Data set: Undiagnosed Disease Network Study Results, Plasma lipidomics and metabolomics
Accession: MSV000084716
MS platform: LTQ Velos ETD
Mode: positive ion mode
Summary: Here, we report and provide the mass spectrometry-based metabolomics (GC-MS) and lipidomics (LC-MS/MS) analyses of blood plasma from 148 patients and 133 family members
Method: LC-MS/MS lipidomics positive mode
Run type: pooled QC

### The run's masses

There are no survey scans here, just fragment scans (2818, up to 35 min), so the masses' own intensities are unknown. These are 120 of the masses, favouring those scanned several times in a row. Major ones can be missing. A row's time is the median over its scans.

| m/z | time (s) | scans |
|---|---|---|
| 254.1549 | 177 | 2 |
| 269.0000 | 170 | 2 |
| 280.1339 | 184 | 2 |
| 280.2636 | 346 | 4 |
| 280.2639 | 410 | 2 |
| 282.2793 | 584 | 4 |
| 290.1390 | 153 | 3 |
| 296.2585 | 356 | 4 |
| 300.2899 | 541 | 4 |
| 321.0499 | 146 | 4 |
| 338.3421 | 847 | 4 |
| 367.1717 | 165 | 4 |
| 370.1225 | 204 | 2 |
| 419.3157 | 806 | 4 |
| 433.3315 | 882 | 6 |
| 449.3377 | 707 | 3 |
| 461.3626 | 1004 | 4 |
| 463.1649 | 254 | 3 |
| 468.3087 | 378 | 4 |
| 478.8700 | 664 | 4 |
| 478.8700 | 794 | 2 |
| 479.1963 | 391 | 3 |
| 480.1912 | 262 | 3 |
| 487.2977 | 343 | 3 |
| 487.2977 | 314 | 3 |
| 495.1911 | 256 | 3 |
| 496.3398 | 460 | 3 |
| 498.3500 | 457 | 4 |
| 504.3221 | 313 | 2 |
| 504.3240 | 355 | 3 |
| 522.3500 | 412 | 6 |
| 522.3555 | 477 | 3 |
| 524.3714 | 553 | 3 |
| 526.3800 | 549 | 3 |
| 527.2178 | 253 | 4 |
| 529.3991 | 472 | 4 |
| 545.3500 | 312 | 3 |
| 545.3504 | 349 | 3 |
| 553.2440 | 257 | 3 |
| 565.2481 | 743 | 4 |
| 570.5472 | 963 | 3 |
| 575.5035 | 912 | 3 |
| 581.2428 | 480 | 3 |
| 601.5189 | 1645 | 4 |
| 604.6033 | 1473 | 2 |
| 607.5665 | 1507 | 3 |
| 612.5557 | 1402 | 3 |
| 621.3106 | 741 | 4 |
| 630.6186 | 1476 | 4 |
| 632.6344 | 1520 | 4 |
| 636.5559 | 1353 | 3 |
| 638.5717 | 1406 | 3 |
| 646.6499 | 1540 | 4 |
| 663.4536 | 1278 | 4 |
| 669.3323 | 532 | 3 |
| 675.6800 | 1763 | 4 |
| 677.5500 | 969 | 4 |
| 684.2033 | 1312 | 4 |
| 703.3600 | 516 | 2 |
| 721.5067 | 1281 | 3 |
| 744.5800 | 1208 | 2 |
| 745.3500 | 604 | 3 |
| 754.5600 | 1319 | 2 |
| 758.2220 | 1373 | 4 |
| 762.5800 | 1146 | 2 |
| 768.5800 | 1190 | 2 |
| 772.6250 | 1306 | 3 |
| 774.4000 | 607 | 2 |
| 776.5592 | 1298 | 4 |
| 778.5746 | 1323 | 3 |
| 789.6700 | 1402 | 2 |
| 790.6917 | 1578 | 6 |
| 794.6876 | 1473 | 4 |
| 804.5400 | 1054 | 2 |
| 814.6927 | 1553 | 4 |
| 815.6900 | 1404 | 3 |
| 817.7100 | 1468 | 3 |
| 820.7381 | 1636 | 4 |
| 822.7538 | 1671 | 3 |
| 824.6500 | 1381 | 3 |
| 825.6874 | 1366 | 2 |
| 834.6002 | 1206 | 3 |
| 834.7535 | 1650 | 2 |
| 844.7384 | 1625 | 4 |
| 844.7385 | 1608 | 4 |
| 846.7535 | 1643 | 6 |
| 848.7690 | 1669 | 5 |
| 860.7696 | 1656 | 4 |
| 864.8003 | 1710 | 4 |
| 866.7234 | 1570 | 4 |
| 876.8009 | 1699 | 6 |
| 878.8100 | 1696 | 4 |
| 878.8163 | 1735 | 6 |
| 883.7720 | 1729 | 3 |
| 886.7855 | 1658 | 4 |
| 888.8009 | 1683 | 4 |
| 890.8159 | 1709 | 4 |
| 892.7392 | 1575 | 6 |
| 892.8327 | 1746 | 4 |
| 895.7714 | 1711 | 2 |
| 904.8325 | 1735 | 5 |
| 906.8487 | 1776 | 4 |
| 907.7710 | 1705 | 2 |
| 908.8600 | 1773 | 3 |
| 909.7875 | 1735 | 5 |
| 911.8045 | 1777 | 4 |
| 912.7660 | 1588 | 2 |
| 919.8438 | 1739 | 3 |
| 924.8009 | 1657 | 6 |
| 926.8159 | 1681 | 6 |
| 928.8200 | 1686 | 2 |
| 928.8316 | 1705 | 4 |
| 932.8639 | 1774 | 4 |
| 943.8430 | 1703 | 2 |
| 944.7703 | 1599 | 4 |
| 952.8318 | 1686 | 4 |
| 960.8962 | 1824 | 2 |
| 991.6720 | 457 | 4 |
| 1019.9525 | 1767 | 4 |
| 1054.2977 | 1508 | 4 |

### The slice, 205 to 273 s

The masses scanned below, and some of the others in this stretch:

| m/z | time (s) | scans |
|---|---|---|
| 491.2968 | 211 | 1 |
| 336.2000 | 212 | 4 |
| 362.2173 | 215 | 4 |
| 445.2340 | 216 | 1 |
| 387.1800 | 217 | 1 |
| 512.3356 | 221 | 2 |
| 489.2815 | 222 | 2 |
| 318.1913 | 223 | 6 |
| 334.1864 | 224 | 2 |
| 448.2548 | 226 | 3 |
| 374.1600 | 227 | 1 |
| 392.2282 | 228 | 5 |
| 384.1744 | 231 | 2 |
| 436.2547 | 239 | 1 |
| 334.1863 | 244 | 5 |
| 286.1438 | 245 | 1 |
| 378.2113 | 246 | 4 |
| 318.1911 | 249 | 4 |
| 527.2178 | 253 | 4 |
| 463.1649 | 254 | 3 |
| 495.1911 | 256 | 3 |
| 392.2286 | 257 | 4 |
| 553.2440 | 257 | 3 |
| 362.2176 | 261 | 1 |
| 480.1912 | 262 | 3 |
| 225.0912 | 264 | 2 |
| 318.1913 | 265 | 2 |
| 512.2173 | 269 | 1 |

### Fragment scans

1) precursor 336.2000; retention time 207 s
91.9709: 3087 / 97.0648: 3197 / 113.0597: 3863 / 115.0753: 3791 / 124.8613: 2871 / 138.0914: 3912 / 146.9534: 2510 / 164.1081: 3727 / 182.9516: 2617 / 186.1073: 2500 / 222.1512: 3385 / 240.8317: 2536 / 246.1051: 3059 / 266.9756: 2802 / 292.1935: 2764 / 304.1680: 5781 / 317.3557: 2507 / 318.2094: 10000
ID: Best ion formula, uncertain: C15H30NO7+. This scan alone may not settle the call.

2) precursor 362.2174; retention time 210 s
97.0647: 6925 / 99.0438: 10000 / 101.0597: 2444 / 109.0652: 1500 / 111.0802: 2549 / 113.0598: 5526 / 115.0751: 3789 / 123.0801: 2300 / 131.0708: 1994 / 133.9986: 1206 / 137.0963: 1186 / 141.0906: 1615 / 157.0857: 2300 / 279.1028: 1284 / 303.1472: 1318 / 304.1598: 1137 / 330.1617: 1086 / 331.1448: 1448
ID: Peaks explained: 115.0751 C6H11O2+, 113.0598 C6H9O2+, 111.0802 C7H11O+, 101.0597 C5H9O2+, 99.0438 C5H7O2+, 97.0647 C6H9O+. Ion C17H32NO7+, likely [M+NH4]+ of C17H28O7; structure open. (p = 0.77)

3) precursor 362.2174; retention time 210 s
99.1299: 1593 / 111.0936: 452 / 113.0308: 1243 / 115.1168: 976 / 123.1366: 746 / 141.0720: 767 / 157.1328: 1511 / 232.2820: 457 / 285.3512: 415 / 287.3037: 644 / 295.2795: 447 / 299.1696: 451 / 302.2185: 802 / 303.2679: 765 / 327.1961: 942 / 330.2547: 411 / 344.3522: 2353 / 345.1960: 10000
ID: The ion is C17H32NO7+. This scan alone may not settle the call.

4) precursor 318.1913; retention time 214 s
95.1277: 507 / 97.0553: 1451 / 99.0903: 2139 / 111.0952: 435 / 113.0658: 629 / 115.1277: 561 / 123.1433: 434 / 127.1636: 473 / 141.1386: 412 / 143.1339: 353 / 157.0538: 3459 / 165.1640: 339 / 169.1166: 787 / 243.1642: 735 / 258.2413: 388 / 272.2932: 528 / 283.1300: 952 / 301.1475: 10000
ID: The ion is C15H28NO6+. This scan alone may not settle the call. Much of the strong signal is not assigned to this ion.

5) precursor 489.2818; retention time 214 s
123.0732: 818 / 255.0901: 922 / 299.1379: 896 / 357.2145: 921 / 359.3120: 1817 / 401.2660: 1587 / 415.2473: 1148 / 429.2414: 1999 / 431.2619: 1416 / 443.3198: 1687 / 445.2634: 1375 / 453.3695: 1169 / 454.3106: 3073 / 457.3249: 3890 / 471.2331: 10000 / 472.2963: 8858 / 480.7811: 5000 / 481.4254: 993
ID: Best ion formula, uncertain: C26H42NaO7+. This scan alone may not settle the call.

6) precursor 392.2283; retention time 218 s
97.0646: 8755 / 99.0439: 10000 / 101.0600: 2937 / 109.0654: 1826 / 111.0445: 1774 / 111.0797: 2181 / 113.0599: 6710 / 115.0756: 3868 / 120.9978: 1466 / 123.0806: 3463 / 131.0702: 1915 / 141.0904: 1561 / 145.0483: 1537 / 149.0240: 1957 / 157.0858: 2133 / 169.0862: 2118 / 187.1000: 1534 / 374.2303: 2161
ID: Best ion formula, uncertain: C18H34NO8+. (p = 0.64)

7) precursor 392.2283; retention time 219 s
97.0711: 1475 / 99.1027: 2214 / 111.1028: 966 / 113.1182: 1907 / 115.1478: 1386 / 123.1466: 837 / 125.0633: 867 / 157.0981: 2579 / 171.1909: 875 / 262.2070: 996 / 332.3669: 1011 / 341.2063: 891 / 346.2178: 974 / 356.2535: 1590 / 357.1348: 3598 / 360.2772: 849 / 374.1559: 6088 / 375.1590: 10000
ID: Low-mass fragments fit 115.1478 C8H19+.

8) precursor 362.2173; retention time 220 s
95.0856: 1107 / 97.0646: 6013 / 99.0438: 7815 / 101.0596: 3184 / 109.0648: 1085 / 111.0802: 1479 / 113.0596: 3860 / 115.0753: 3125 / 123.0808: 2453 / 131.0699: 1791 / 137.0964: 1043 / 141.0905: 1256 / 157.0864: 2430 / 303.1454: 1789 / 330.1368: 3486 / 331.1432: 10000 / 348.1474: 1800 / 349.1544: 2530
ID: Assigned product ions: 113.0596 C6H9O2+, 99.0438 C5H7O2+, 97.0646 C6H9O+. Ion C17H32NO7+, likely [M+NH4]+ of C17H28O7; structure open. (p = 0.75)

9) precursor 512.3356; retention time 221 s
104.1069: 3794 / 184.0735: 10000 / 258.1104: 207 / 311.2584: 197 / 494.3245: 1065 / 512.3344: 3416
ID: A weak lead: LPC 16:0;O, C24H50NO8P, [M+H]+. (p = 0.99)

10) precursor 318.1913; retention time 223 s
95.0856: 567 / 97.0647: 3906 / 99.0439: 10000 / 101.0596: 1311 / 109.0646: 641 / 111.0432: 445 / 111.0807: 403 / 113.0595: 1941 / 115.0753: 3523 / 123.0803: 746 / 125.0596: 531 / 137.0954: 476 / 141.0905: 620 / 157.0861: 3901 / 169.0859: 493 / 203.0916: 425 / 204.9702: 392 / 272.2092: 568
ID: Ion C15H28NO6+, likely [M+NH4]+ of C15H24O6; structure open. (p = 0.88).
Chance of each structure for C15H24O6 [M+NH4]+:
- CC=COC1C(C2COC(C)(C)O2)OC2OC(C)(C)OC21: 11%
- none of these: 89%

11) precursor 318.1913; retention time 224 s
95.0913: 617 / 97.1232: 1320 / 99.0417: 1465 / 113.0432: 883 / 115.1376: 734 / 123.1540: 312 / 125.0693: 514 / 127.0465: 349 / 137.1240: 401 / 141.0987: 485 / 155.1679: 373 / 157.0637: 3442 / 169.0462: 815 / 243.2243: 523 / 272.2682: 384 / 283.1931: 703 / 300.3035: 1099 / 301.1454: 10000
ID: The ion is C15H28NO6+. This scan alone may not settle the call. Much of the strong signal is not assigned to this ion.

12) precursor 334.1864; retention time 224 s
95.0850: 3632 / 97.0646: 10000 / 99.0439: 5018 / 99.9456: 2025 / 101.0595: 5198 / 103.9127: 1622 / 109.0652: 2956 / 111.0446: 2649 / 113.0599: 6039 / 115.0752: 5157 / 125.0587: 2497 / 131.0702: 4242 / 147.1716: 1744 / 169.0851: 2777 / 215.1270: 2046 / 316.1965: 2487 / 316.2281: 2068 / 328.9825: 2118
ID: Ion C15H28NO7+, likely [M+NH4]+ of C15H24O7; structure open. This scan alone may not settle the call. (p = 0.75)

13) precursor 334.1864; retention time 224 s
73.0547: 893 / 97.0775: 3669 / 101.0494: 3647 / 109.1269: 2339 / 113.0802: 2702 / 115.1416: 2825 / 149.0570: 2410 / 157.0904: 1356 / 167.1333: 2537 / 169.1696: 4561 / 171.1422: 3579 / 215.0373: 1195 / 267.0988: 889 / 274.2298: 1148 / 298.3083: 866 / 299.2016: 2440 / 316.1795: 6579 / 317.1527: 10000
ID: The ion is C15H28NO7+. This scan alone may not settle the call.

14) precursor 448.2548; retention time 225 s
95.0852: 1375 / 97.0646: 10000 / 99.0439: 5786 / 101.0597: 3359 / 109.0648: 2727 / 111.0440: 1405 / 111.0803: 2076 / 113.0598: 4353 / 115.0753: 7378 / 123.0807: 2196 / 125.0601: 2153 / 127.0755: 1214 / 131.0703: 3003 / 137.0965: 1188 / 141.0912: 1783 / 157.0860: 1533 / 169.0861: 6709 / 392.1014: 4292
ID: Fragments: 169.0861 C9H13O3+, 115.0753 C6H11O2+, 113.0598 C6H9O2+, 101.0597 C5H9O2+, 99.0439 C5H7O2+, 97.0646 C6H9O+. Best ion formula, uncertain: C21H38NO9+. (p = 0.59)

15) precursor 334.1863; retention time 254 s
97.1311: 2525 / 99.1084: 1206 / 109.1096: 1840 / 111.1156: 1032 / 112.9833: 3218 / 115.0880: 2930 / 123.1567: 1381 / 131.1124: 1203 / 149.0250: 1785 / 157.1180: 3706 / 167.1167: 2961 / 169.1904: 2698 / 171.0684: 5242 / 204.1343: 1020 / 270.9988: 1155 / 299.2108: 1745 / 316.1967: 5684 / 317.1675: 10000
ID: The ion is C15H28NO7+. This scan alone may not settle the call.

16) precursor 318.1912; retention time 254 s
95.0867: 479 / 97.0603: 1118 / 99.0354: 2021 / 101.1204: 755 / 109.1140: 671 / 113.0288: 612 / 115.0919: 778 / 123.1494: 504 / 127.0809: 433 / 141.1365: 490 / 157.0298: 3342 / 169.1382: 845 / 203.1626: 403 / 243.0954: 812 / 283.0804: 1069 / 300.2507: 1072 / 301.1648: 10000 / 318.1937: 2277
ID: Ion C15H28NO6+, likely [M+NH4]+ of C15H24O6; structure open. This scan alone may not settle the call. (p = 0.87)

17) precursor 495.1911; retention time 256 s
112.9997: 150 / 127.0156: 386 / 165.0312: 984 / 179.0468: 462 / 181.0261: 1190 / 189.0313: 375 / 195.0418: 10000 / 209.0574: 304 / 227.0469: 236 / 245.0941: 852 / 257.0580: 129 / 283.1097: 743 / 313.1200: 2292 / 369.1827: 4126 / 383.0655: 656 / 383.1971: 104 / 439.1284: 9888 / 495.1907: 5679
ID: Tentative formulas, best first: C21H37O9P2+, score 0.85. Top candidate: [M+H]+ of C21H36O9P2. Assuming C21H37O9P2+: fragments: 439.1284 C17H29O9P2+, 195.0418 C6H12O5P+. Neutral losses: C4H8 to 439.1284.

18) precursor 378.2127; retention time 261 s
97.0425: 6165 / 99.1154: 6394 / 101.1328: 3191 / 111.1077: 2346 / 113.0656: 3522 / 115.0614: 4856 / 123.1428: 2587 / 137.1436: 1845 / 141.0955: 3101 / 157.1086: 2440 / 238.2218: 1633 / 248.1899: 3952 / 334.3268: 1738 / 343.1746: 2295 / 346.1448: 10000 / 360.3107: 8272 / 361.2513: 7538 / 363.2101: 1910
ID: Best ion formula, uncertain: C17H32NO8+. This scan alone may not settle the call.

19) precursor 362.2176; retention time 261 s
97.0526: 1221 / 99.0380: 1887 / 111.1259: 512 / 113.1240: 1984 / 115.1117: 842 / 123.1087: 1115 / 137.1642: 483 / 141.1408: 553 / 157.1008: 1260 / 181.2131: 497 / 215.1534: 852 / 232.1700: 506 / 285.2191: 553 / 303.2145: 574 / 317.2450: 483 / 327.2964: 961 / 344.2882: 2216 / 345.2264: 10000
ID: The ion is C17H32NO7+. This scan alone may not settle the call. Much of the strong signal is not assigned to this ion.

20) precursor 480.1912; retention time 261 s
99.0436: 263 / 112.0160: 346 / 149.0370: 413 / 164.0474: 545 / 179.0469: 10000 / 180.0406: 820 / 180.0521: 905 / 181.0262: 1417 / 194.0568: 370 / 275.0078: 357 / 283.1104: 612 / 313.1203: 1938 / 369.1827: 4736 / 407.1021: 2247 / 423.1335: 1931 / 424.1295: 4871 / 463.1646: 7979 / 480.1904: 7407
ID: Neutral losses: NH3 to 463.1646, C4H8 to 424.1295.

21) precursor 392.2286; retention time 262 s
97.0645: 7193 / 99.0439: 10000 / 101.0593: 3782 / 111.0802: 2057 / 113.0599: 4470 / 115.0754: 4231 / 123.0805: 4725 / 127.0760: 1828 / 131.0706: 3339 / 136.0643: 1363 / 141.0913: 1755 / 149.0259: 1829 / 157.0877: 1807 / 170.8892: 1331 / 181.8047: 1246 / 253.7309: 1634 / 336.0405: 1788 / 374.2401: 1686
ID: Best ion formula, uncertain: C18H34NO8+. (p = 0.64)

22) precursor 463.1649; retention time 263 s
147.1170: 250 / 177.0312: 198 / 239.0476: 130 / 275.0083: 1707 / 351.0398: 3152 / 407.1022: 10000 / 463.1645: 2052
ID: Tentative formulas, best first: C20H33O8P2+, score 0.40. Neutral losses: C4H8 to 407.1022.

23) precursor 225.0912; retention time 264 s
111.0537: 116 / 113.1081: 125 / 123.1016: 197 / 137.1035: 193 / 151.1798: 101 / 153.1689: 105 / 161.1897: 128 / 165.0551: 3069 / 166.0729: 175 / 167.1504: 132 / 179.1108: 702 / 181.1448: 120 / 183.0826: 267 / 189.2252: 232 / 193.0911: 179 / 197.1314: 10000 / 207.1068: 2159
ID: The ion is C15H13O2+. This scan alone may not settle the call. Much of the strong signal is not assigned to this ion.

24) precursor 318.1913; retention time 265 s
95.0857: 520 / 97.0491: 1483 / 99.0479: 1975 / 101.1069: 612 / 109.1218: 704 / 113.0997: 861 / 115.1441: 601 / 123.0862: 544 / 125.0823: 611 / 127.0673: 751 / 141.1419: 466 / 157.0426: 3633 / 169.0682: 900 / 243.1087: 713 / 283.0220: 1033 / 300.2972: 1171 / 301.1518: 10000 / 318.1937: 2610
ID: The ion is C15H28NO6+. This scan alone may not settle the call.

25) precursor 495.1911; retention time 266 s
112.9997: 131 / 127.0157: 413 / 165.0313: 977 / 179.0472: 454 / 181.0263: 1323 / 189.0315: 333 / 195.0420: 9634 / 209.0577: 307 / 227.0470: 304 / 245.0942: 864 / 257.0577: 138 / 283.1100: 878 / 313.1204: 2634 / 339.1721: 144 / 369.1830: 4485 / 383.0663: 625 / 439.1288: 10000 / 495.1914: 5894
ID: Tentative formulas, best first: C21H37O9P2+, score 0.84. Top candidate: [M+H]+ of C21H36O9P2. Neutral losses: C4H8 to 439.1288.

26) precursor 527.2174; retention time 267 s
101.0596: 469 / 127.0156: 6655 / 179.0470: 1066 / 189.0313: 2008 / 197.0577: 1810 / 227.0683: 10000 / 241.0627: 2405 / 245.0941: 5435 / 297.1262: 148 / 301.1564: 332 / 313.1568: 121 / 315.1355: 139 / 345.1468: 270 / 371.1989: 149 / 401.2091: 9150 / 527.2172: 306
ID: Ion C22H41O10P2+, likely [M+H]+ of C22H40O10P2; structure open. (p = 0.81).
Chance of each structure for C22H40O10P2 [M+H]+:
- COP(=O)(OC)OCC(CO)(CO)COP(=O)(OC)Oc1ccc(C(C)(C)C)cc1C(C)(C)C (in silico): 14%
- none of these: 86%

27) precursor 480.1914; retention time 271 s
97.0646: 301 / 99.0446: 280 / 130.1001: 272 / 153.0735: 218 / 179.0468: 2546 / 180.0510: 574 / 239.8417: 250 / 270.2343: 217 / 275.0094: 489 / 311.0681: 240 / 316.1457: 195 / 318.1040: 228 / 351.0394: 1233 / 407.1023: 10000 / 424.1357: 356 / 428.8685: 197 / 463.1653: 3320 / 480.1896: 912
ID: Neutral losses: NH3 to 463.1653.

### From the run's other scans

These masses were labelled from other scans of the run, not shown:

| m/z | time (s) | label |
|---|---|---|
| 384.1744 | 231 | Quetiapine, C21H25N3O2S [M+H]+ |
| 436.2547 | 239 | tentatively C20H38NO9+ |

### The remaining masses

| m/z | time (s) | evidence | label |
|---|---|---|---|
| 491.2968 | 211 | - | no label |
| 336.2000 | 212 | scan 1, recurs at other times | tentatively C15H30NO7+ (perhaps background, or a peak's tail) |
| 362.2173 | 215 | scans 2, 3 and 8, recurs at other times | probably C17H28O7 [M+NH4]+ (perhaps background, or a peak's tail) |
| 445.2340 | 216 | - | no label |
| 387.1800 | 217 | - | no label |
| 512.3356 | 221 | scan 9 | tentatively LPC 16:0;O, C24H50NO8P [M+H]+ |
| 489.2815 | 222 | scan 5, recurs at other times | tentatively C26H42NaO7+ (perhaps background, or a peak's tail) |
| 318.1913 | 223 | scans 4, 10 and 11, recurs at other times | probably C15H24O6 [M+NH4]+ (perhaps background, or a peak's tail) |
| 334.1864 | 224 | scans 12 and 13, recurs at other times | probably C15H24O7 [M+NH4]+ (perhaps background, or a peak's tail) |
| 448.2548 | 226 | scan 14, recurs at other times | tentatively C21H38NO9+ (perhaps background, or a peak's tail) |
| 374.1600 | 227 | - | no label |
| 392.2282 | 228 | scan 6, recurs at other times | tentatively C18H34NO8+ (perhaps background, or a peak's tail) |
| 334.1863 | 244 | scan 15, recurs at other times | probably C15H28NO7+ (perhaps background, or a peak's tail) |
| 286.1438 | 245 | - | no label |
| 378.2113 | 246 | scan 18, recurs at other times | tentatively C17H32NO8+ (perhaps background, or a peak's tail) |
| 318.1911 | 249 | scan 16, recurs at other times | probably C15H24O6 [M+NH4]+ (perhaps background, or a peak's tail) |
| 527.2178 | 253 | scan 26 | probably C22H40O10P2 [M+H]+ |
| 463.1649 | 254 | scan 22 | no label |
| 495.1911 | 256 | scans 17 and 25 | no label |
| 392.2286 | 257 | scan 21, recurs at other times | tentatively C18H34NO8+ (perhaps background, or a peak's tail) |
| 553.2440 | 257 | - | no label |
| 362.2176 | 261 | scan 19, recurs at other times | probably C17H32NO7+ (the spectrum may be mixed) (perhaps background, or a peak's tail) |
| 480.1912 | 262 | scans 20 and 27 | no label |
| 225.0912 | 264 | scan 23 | probably C15H13O2+ (the spectrum may be mixed) |
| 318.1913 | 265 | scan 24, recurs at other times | probably C15H28NO6+ (perhaps background, or a peak's tail) |
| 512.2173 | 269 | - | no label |